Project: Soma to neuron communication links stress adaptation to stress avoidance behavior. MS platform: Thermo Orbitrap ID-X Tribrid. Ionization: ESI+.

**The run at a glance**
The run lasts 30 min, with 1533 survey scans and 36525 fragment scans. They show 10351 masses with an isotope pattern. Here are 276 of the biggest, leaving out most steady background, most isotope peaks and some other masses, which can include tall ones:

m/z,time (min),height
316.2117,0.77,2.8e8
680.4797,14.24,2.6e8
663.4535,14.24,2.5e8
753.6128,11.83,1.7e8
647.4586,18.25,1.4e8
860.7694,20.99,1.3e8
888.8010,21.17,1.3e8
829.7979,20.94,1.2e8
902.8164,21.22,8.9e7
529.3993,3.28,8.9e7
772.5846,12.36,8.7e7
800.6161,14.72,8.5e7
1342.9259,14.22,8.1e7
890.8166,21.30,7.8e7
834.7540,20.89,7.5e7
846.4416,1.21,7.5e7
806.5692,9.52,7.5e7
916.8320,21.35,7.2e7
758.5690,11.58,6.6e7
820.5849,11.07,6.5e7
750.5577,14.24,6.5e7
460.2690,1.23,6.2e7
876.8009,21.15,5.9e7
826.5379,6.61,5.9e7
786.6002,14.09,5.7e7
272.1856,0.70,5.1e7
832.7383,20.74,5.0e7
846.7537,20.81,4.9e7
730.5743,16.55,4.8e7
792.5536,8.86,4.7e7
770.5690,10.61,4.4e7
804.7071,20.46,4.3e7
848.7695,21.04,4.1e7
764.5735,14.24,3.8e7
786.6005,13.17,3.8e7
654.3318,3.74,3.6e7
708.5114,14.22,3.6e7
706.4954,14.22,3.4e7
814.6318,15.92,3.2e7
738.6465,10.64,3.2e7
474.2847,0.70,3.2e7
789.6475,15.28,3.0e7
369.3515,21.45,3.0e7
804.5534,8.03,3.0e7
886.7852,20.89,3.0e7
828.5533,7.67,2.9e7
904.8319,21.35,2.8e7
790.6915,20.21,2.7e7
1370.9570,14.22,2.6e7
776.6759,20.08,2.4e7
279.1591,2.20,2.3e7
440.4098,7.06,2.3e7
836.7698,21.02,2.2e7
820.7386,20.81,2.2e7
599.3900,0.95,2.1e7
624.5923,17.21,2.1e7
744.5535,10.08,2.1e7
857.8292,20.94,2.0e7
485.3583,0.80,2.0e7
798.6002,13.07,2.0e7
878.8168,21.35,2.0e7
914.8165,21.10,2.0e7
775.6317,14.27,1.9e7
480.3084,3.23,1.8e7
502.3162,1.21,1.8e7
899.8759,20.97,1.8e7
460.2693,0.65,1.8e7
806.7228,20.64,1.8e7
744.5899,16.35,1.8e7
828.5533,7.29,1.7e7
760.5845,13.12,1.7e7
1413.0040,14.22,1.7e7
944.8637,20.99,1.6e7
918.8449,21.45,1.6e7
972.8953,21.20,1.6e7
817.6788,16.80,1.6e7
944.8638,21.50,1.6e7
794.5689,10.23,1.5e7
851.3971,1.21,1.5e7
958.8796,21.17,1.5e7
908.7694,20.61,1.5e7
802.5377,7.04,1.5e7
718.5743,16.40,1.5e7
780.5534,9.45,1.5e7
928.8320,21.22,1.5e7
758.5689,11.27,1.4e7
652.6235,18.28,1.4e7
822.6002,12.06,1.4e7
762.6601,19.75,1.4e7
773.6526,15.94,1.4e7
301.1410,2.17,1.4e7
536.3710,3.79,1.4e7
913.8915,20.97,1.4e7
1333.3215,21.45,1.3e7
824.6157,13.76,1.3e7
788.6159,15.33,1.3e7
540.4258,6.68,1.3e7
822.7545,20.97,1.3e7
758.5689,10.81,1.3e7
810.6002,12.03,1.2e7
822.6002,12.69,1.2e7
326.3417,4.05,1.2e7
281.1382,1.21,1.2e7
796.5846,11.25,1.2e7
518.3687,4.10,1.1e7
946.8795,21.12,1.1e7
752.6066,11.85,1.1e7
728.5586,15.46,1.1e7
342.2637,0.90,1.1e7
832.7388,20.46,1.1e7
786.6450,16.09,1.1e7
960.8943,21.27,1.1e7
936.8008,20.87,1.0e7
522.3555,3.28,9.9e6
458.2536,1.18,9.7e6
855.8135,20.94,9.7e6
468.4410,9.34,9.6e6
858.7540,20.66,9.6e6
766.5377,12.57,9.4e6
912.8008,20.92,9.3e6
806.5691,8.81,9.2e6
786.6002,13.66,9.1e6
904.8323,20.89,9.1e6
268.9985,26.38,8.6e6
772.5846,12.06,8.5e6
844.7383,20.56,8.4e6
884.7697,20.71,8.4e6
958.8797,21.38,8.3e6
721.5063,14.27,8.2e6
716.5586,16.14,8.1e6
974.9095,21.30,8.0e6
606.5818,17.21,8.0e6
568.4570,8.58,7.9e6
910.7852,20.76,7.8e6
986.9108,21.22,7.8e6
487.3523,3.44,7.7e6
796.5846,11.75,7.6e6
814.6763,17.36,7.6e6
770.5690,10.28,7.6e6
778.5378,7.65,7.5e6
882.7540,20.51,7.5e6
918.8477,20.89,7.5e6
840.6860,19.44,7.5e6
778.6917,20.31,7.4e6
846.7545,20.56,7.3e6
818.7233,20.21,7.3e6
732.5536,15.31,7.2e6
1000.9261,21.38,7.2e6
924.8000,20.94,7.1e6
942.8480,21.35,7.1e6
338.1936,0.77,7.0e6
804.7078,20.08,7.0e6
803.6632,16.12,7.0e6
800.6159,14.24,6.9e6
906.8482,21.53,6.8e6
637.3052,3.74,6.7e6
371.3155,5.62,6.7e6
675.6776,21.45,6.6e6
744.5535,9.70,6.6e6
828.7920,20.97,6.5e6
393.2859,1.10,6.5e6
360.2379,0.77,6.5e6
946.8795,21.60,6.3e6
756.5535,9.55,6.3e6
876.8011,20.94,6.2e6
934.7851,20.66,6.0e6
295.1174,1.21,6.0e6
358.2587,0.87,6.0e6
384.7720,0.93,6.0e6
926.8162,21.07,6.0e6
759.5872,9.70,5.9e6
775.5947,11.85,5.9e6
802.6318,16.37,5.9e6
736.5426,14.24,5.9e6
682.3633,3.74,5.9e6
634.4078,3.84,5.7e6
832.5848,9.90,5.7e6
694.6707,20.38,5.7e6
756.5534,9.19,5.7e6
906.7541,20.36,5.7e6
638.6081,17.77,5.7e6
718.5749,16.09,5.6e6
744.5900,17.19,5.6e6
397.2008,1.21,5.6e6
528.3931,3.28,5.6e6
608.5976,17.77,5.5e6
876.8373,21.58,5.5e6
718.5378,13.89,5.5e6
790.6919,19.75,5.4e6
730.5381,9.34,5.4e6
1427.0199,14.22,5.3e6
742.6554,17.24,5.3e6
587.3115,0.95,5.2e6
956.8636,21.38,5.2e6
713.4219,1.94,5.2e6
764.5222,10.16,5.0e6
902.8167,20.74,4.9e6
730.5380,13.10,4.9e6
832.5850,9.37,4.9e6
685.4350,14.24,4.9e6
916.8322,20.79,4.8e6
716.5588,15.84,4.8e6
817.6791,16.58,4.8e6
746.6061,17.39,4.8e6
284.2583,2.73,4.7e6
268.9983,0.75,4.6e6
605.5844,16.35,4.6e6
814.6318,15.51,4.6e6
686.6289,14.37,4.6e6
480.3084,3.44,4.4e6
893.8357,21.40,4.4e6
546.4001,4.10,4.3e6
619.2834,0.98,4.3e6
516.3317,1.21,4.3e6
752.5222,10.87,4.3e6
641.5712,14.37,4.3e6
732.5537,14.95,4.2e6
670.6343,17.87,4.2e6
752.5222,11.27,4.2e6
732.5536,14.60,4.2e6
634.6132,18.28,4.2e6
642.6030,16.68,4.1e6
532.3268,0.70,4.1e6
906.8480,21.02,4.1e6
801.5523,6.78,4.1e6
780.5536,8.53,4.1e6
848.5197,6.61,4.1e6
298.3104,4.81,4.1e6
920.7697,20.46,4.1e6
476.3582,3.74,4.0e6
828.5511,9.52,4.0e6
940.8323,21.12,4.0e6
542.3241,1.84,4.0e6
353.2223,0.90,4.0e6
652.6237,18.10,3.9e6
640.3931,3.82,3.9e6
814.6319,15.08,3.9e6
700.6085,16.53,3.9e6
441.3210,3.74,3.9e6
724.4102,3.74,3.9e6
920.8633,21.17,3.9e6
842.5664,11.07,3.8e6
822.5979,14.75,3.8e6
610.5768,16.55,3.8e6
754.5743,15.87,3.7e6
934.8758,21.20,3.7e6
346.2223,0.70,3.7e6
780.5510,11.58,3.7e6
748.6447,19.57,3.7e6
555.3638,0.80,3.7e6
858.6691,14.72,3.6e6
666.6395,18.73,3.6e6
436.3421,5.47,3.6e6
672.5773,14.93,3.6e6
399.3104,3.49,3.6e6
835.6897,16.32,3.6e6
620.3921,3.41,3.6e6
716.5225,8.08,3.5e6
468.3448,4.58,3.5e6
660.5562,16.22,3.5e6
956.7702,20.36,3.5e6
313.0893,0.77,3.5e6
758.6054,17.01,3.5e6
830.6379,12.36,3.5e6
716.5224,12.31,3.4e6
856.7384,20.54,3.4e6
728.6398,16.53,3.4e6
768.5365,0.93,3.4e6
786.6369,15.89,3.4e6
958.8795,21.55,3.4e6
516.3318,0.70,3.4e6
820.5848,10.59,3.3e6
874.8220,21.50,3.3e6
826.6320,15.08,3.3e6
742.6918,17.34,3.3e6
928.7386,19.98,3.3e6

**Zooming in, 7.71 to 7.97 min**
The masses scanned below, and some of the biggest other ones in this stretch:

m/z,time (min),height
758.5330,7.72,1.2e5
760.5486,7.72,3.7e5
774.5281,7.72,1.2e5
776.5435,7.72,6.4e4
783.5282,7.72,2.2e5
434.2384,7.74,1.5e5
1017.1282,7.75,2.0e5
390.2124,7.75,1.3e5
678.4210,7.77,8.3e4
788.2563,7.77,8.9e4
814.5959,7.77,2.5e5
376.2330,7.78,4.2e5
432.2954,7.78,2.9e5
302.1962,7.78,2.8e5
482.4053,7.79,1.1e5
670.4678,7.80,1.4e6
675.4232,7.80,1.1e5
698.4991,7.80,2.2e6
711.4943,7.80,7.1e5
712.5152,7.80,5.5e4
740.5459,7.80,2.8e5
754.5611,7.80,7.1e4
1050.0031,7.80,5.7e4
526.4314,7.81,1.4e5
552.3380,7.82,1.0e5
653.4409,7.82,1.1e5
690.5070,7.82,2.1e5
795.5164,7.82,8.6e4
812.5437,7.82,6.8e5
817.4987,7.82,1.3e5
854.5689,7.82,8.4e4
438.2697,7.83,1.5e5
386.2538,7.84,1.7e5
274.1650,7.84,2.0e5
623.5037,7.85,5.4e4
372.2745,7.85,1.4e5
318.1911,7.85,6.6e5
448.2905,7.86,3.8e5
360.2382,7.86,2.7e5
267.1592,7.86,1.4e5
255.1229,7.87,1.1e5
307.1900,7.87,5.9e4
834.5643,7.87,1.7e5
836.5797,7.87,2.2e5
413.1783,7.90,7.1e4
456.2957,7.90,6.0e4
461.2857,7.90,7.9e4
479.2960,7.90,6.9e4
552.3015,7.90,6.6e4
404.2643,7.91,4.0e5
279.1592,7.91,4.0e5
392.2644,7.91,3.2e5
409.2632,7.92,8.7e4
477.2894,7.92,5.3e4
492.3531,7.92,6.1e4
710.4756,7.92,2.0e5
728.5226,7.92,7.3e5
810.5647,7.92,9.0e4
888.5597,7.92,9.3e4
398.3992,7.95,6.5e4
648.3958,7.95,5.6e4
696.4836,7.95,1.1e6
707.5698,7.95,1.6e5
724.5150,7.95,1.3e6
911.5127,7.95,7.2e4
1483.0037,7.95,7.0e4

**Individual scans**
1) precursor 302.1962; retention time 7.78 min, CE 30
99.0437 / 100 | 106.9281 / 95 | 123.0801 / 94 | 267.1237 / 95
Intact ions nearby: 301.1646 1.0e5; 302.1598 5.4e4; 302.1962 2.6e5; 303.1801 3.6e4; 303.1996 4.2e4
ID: The ion is C15H28NO5+.
Peak assignments: m/z 123.0801 C8H11O+ (loss of C7H17NO4) | m/z 99.0437 C5H7O2+

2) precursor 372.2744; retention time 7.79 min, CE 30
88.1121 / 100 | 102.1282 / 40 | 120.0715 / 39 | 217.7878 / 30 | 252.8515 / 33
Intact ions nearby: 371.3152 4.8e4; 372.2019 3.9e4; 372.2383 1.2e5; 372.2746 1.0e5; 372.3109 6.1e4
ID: The ion is C20H38NO5+.
Candidates for C20H34O5 [M+NH4]+, with the chance of each: PGD1, CCCCCC(O)C=CC1C(=O)CC(O)C1CCCCCCC(=O)O, p=0.26 | alprostadil, CCCCCC(O)C=CC1C(O)CC(=O)C1CCCCCCC(=O)O, p=0.04 | other, p=0.70
Peak assignments: m/z 102.1282 C6H16N+ | m/z 88.1121 C5H14N+

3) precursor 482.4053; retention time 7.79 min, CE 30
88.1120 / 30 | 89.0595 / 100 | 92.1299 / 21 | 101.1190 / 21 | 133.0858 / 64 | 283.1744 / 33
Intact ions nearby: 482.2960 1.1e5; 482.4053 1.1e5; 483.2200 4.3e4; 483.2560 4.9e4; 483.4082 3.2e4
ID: The ion is C25H56NO7+.
Peak assignments: m/z 283.1744 C12H27O7+ (loss of C13H29N)

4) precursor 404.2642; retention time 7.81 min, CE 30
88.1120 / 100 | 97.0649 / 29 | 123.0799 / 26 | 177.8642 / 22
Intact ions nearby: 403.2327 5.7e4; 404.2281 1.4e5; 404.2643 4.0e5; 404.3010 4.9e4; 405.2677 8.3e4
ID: The ion is C20H38NO7+.
Peak assignments: m/z 123.0799 C8H11O+ | m/z 97.0649 C6H9O+ | m/z 88.1120 C5H14N+

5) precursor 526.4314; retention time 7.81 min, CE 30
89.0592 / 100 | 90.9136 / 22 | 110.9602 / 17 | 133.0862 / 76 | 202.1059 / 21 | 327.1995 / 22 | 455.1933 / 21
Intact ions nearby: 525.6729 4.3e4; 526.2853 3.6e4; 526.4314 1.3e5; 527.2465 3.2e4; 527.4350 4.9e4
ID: Ion C27H60NO8+, likely [M+NH4]+ of C27H56O8; structure open.

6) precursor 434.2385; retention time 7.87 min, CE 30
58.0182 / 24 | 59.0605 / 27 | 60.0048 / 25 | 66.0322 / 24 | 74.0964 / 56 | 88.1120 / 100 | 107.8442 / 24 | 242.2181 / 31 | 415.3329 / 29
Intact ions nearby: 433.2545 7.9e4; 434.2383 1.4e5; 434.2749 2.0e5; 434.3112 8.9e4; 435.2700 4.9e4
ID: Small ions: 88.1120 C5H14N+, 74.0964 C4H12N+, 59.0605 C2H7N2+. Formula: undetermined. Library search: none. The spectrum may be mixed.

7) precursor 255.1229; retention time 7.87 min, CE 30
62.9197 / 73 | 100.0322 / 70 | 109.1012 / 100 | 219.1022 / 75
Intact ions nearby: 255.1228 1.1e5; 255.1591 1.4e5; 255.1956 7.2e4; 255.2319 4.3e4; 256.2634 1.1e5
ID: Best ion formula, uncertain: C13H19O5+. A better scan would help confirm this. The spectrum may be mixed.
Peak assignments: m/z 219.1022 C13H15O3+ (loss of 2 H2O) | m/z 109.1012 C8H13+ (loss of C5H6O5)

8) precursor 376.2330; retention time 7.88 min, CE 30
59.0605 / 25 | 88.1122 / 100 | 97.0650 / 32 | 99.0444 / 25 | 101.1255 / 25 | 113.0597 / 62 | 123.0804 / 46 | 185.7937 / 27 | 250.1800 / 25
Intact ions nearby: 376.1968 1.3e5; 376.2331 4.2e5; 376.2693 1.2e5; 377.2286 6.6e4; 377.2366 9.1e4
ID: Best ion formula, uncertain: C18H34NO7+.
Peak assignments: m/z 250.1800 C15H24NO2+ | m/z 123.0804 C8H11O+ | m/z 113.0597 C6H9O2+ | m/z 99.0444 C5H7O2+ | m/z 97.0650 C6H9O+ | m/z 88.1122 C5H14N+

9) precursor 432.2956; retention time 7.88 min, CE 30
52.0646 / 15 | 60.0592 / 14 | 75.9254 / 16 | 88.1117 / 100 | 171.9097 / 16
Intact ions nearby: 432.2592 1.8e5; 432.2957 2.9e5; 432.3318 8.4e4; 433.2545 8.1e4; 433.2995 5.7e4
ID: Best ion formula, uncertain: C22H42NO7+. A better scan would help confirm this. The spectrum may be mixed.
Peak assignments: m/z 88.1117 C5H14N+

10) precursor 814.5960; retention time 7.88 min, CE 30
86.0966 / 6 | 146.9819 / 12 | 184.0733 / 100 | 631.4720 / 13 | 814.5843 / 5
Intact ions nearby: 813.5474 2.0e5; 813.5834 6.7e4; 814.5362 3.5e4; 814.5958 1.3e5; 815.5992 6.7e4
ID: Best ion formula, uncertain: C45H85NO9P+.
Peak assignments: m/z 184.0733 C5H15NO4P+ | m/z 86.0966 C5H12N+

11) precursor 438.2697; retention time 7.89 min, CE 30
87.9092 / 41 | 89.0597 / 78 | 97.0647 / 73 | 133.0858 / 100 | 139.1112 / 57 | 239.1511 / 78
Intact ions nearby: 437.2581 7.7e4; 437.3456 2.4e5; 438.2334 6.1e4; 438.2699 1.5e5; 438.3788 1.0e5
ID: Best ion formula, uncertain: C20H40NO9+. This spectrum alone may not be enough to confirm it. The spectrum may be mixed.
Peak assignments: m/z 239.1511 C13H21NO3+• | m/z 139.1112 C9H15O+ | m/z 133.0858 C6H13O3+ | m/z 97.0647 C6H9O+ | m/z 89.0597 C4H9O2+

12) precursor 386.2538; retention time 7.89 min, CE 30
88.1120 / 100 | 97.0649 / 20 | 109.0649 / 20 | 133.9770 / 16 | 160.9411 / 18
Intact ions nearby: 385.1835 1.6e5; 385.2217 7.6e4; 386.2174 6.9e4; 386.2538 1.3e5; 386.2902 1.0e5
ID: Best ion formula, uncertain: C20H36NO6+. The spectrum may be mixed.
Peak assignments: m/z 109.0649 C7H9O+ | m/z 97.0649 C6H9O+ | m/z 88.1120 C5H14N+

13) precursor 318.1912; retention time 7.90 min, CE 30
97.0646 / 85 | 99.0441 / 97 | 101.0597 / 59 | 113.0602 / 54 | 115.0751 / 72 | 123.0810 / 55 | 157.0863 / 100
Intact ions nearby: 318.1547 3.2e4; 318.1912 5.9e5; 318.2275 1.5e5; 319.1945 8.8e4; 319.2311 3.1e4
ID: Best ion formula, uncertain: C15H28NO6+.
Peak assignments: m/z 157.0863 C8H13O3+ (loss of C7H15NO3) | m/z 123.0810 C8H11O+ (loss of C7H17NO5) | m/z 115.0751 C6H11O2+ | m/z 113.0602 C6H9O2+ | m/z 101.0597 C5H9O2+ | m/z 99.0441 C5H7O2+ | m/z 97.0646 C6H9O+

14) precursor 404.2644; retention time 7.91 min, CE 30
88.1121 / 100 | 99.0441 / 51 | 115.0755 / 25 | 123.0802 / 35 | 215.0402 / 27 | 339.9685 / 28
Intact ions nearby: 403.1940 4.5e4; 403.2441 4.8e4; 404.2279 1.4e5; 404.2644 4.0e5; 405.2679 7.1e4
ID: Best ion formula, uncertain: C20H38NO7+. A better scan would help confirm this.
Peak assignments: m/z 123.0802 C8H11O+ | m/z 115.0755 C6H11O2+ | m/z 99.0441 C5H7O2+ | m/z 88.1121 C5H14N+

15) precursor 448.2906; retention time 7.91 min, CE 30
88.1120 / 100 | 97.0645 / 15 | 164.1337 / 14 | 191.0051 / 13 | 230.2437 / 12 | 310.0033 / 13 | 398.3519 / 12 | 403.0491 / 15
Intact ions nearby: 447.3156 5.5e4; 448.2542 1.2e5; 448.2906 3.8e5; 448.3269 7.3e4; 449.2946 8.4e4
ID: Small ions: 97.0645 C6H9O+, 88.1120 C5H14N+. Ranked ion formulas (unconfirmed): C22H42NO8+, score 0.33. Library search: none.

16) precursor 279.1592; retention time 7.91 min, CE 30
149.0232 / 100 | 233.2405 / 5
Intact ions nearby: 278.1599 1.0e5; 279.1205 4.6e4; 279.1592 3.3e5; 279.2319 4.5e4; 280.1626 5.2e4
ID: The ion is C16H23O4+. Class: Benzene and substituted derivatives. A better scan would help confirm this.
Candidates for C16H22O4 [M+H]+, with the chance of each: Dibutyl phthalate, CCCCOC(=O)c1ccccc1C(=O)OCCCC, p=0.23 | Diisobutyl phthalate, CC(C)COC(=O)c1ccccc1C(=O)OCC(C)C, p=0.04 | Octyl hydrogen phthalate, CCCCCCCCOC(=O)c1ccccc1C(=O)O, p=0.04 | other, p=0.69
Peak assignments: m/z 149.0232 C8H5O3+ (loss of C8H18O)

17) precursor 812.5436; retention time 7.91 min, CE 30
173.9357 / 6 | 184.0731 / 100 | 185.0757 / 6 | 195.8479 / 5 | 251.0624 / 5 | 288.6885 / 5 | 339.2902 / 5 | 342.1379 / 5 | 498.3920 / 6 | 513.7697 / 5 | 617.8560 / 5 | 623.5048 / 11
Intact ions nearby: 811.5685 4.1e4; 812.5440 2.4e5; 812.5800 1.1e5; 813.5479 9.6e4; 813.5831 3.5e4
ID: Tentatively the lipid PS 38:4 (C44H78NO10P, [M+H]+).
Peak assignments: m/z 184.0731 C5H15NO4P+

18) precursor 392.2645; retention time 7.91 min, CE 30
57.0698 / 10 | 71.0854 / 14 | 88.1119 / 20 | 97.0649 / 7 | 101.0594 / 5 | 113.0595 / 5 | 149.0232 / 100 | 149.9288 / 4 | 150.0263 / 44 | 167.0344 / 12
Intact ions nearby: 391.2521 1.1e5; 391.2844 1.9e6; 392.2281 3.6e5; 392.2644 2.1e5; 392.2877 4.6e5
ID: Small ions: 113.0595 C6H9O2+, 97.0649 C6H9O+, 88.1119 C5H14N+, 71.0854 C5H11+, 57.0698 C4H9+. Formula: undetermined. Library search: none. The spectrum may be mixed.

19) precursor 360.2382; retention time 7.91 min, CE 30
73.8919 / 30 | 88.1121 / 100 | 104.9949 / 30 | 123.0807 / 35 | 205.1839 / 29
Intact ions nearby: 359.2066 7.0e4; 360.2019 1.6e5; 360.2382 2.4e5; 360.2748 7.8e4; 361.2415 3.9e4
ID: Best ion formula, uncertain: C18H34NO6+. A better scan would help confirm this. The spectrum may be mixed.
Peak assignments: m/z 123.0807 C8H11O+ | m/z 88.1121 C5H14N+

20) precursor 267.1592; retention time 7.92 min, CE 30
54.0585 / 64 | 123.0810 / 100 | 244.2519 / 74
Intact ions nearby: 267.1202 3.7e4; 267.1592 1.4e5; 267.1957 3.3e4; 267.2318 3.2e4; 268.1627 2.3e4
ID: Best ion formula, uncertain: C15H23O4+.

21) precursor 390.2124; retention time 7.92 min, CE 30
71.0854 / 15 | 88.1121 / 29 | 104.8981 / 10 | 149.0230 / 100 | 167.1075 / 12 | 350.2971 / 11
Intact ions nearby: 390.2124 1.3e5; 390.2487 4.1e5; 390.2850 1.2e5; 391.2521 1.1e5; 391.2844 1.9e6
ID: Small ions: 88.1121 C5H14N+, 71.0854 C5H11+. Formula: undetermined. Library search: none. The spectrum may be mixed.

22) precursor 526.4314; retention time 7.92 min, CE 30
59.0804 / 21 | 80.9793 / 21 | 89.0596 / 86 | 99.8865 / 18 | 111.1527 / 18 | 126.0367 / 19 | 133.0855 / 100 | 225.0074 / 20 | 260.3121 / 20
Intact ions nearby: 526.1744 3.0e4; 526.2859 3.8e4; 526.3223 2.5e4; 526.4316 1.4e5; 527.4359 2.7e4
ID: Best ion formula, uncertain: C27H60NO8+.

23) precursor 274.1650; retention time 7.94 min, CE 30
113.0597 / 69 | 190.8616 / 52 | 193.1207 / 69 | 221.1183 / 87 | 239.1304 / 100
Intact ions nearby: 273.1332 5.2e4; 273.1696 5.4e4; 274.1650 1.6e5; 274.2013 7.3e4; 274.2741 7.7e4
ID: The ion is C13H24NO5+. A better scan would help confirm this. The spectrum may be mixed.

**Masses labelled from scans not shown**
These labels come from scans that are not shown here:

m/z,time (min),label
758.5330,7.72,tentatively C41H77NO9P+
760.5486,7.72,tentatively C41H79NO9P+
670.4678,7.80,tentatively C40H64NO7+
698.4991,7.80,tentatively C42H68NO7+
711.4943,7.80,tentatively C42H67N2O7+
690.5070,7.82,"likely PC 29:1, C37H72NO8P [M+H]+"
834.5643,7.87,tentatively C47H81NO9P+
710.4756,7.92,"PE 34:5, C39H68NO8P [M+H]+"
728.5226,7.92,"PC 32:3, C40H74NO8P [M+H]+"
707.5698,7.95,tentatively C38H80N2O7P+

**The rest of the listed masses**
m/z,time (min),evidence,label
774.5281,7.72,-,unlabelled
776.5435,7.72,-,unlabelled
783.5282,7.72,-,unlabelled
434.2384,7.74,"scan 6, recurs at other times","unlabelled (perhaps background, or a peak's tail)"
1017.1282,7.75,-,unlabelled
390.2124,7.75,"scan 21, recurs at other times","unlabelled (perhaps background, or a peak's tail)"
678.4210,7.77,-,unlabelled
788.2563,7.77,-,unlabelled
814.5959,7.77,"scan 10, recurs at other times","tentatively C45H85NO9P+ (perhaps background, or a peak's tail)"
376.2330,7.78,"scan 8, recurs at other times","tentatively C18H34NO7+ (perhaps background, or a peak's tail)"
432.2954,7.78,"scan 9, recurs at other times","tentatively C22H42NO7+ (the spectrum may be mixed) (perhaps background, or a peak's tail)"
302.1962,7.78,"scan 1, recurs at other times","C15H28NO5+ (perhaps background, or a peak's tail)"
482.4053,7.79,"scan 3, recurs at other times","C25H56NO7+ (perhaps background, or a peak's tail)"
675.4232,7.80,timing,probably [M+Na]+ of the molecule that gives 670.4678 (tentatively C40H60O7)
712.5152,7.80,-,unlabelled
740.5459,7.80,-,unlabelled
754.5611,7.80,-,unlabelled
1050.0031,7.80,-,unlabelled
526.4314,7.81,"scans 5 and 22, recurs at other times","probably C27H56O8 [M+NH4]+ (perhaps background, or a peak's tail)"
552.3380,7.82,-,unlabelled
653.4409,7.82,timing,probably [M+H]+ of the molecule that gives 670.4678 (tentatively C40H60O7)
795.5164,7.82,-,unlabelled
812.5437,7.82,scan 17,"tentatively PS 38:4, C44H78NO10P [M+H]+"
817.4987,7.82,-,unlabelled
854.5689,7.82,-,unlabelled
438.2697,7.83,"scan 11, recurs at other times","tentatively C20H40NO9+ (the spectrum may be mixed) (perhaps background, or a peak's tail)"
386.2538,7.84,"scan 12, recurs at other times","tentatively C20H36NO6+ (the spectrum may be mixed) (perhaps background, or a peak's tail)"
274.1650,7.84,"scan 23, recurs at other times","probably C13H24NO5+ (the spectrum may be mixed) (perhaps background, or a peak's tail)"
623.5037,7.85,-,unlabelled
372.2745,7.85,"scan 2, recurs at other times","C20H38NO5+ (perhaps background, or a peak's tail)"
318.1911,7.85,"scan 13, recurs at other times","tentatively C15H28NO6+ (perhaps background, or a peak's tail)"
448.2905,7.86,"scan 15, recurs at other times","unlabelled (perhaps background, or a peak's tail)"
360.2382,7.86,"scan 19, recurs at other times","tentatively C18H34NO6+ (the spectrum may be mixed) (perhaps background, or a peak's tail)"
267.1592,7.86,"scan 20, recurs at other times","tentatively C15H23O4+ (perhaps background, or a peak's tail)"
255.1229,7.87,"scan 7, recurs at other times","tentatively C13H19O5+ (the spectrum may be mixed) (perhaps background, or a peak's tail)"
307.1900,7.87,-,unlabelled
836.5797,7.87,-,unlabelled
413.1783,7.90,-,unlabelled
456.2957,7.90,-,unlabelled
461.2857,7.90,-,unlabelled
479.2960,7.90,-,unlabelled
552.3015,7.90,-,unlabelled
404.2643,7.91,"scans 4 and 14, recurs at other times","C20H38NO7+ (perhaps background, or a peak's tail)"
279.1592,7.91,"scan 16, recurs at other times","probably C16H23O4+ (perhaps background, or a peak's tail)"
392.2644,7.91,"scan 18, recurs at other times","unlabelled (perhaps background, or a peak's tail)"
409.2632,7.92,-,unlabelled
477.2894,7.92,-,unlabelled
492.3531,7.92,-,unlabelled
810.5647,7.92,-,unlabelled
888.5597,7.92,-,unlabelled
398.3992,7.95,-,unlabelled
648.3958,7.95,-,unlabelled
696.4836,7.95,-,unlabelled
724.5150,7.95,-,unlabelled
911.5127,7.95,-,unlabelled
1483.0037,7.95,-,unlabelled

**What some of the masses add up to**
- At 7.80 min, 3 masses probably come from one molecule, C40H60O7: 670.4678 [M+NH4]+, 653.4409 [M+H]+ and 675.4232 [M+Na]+.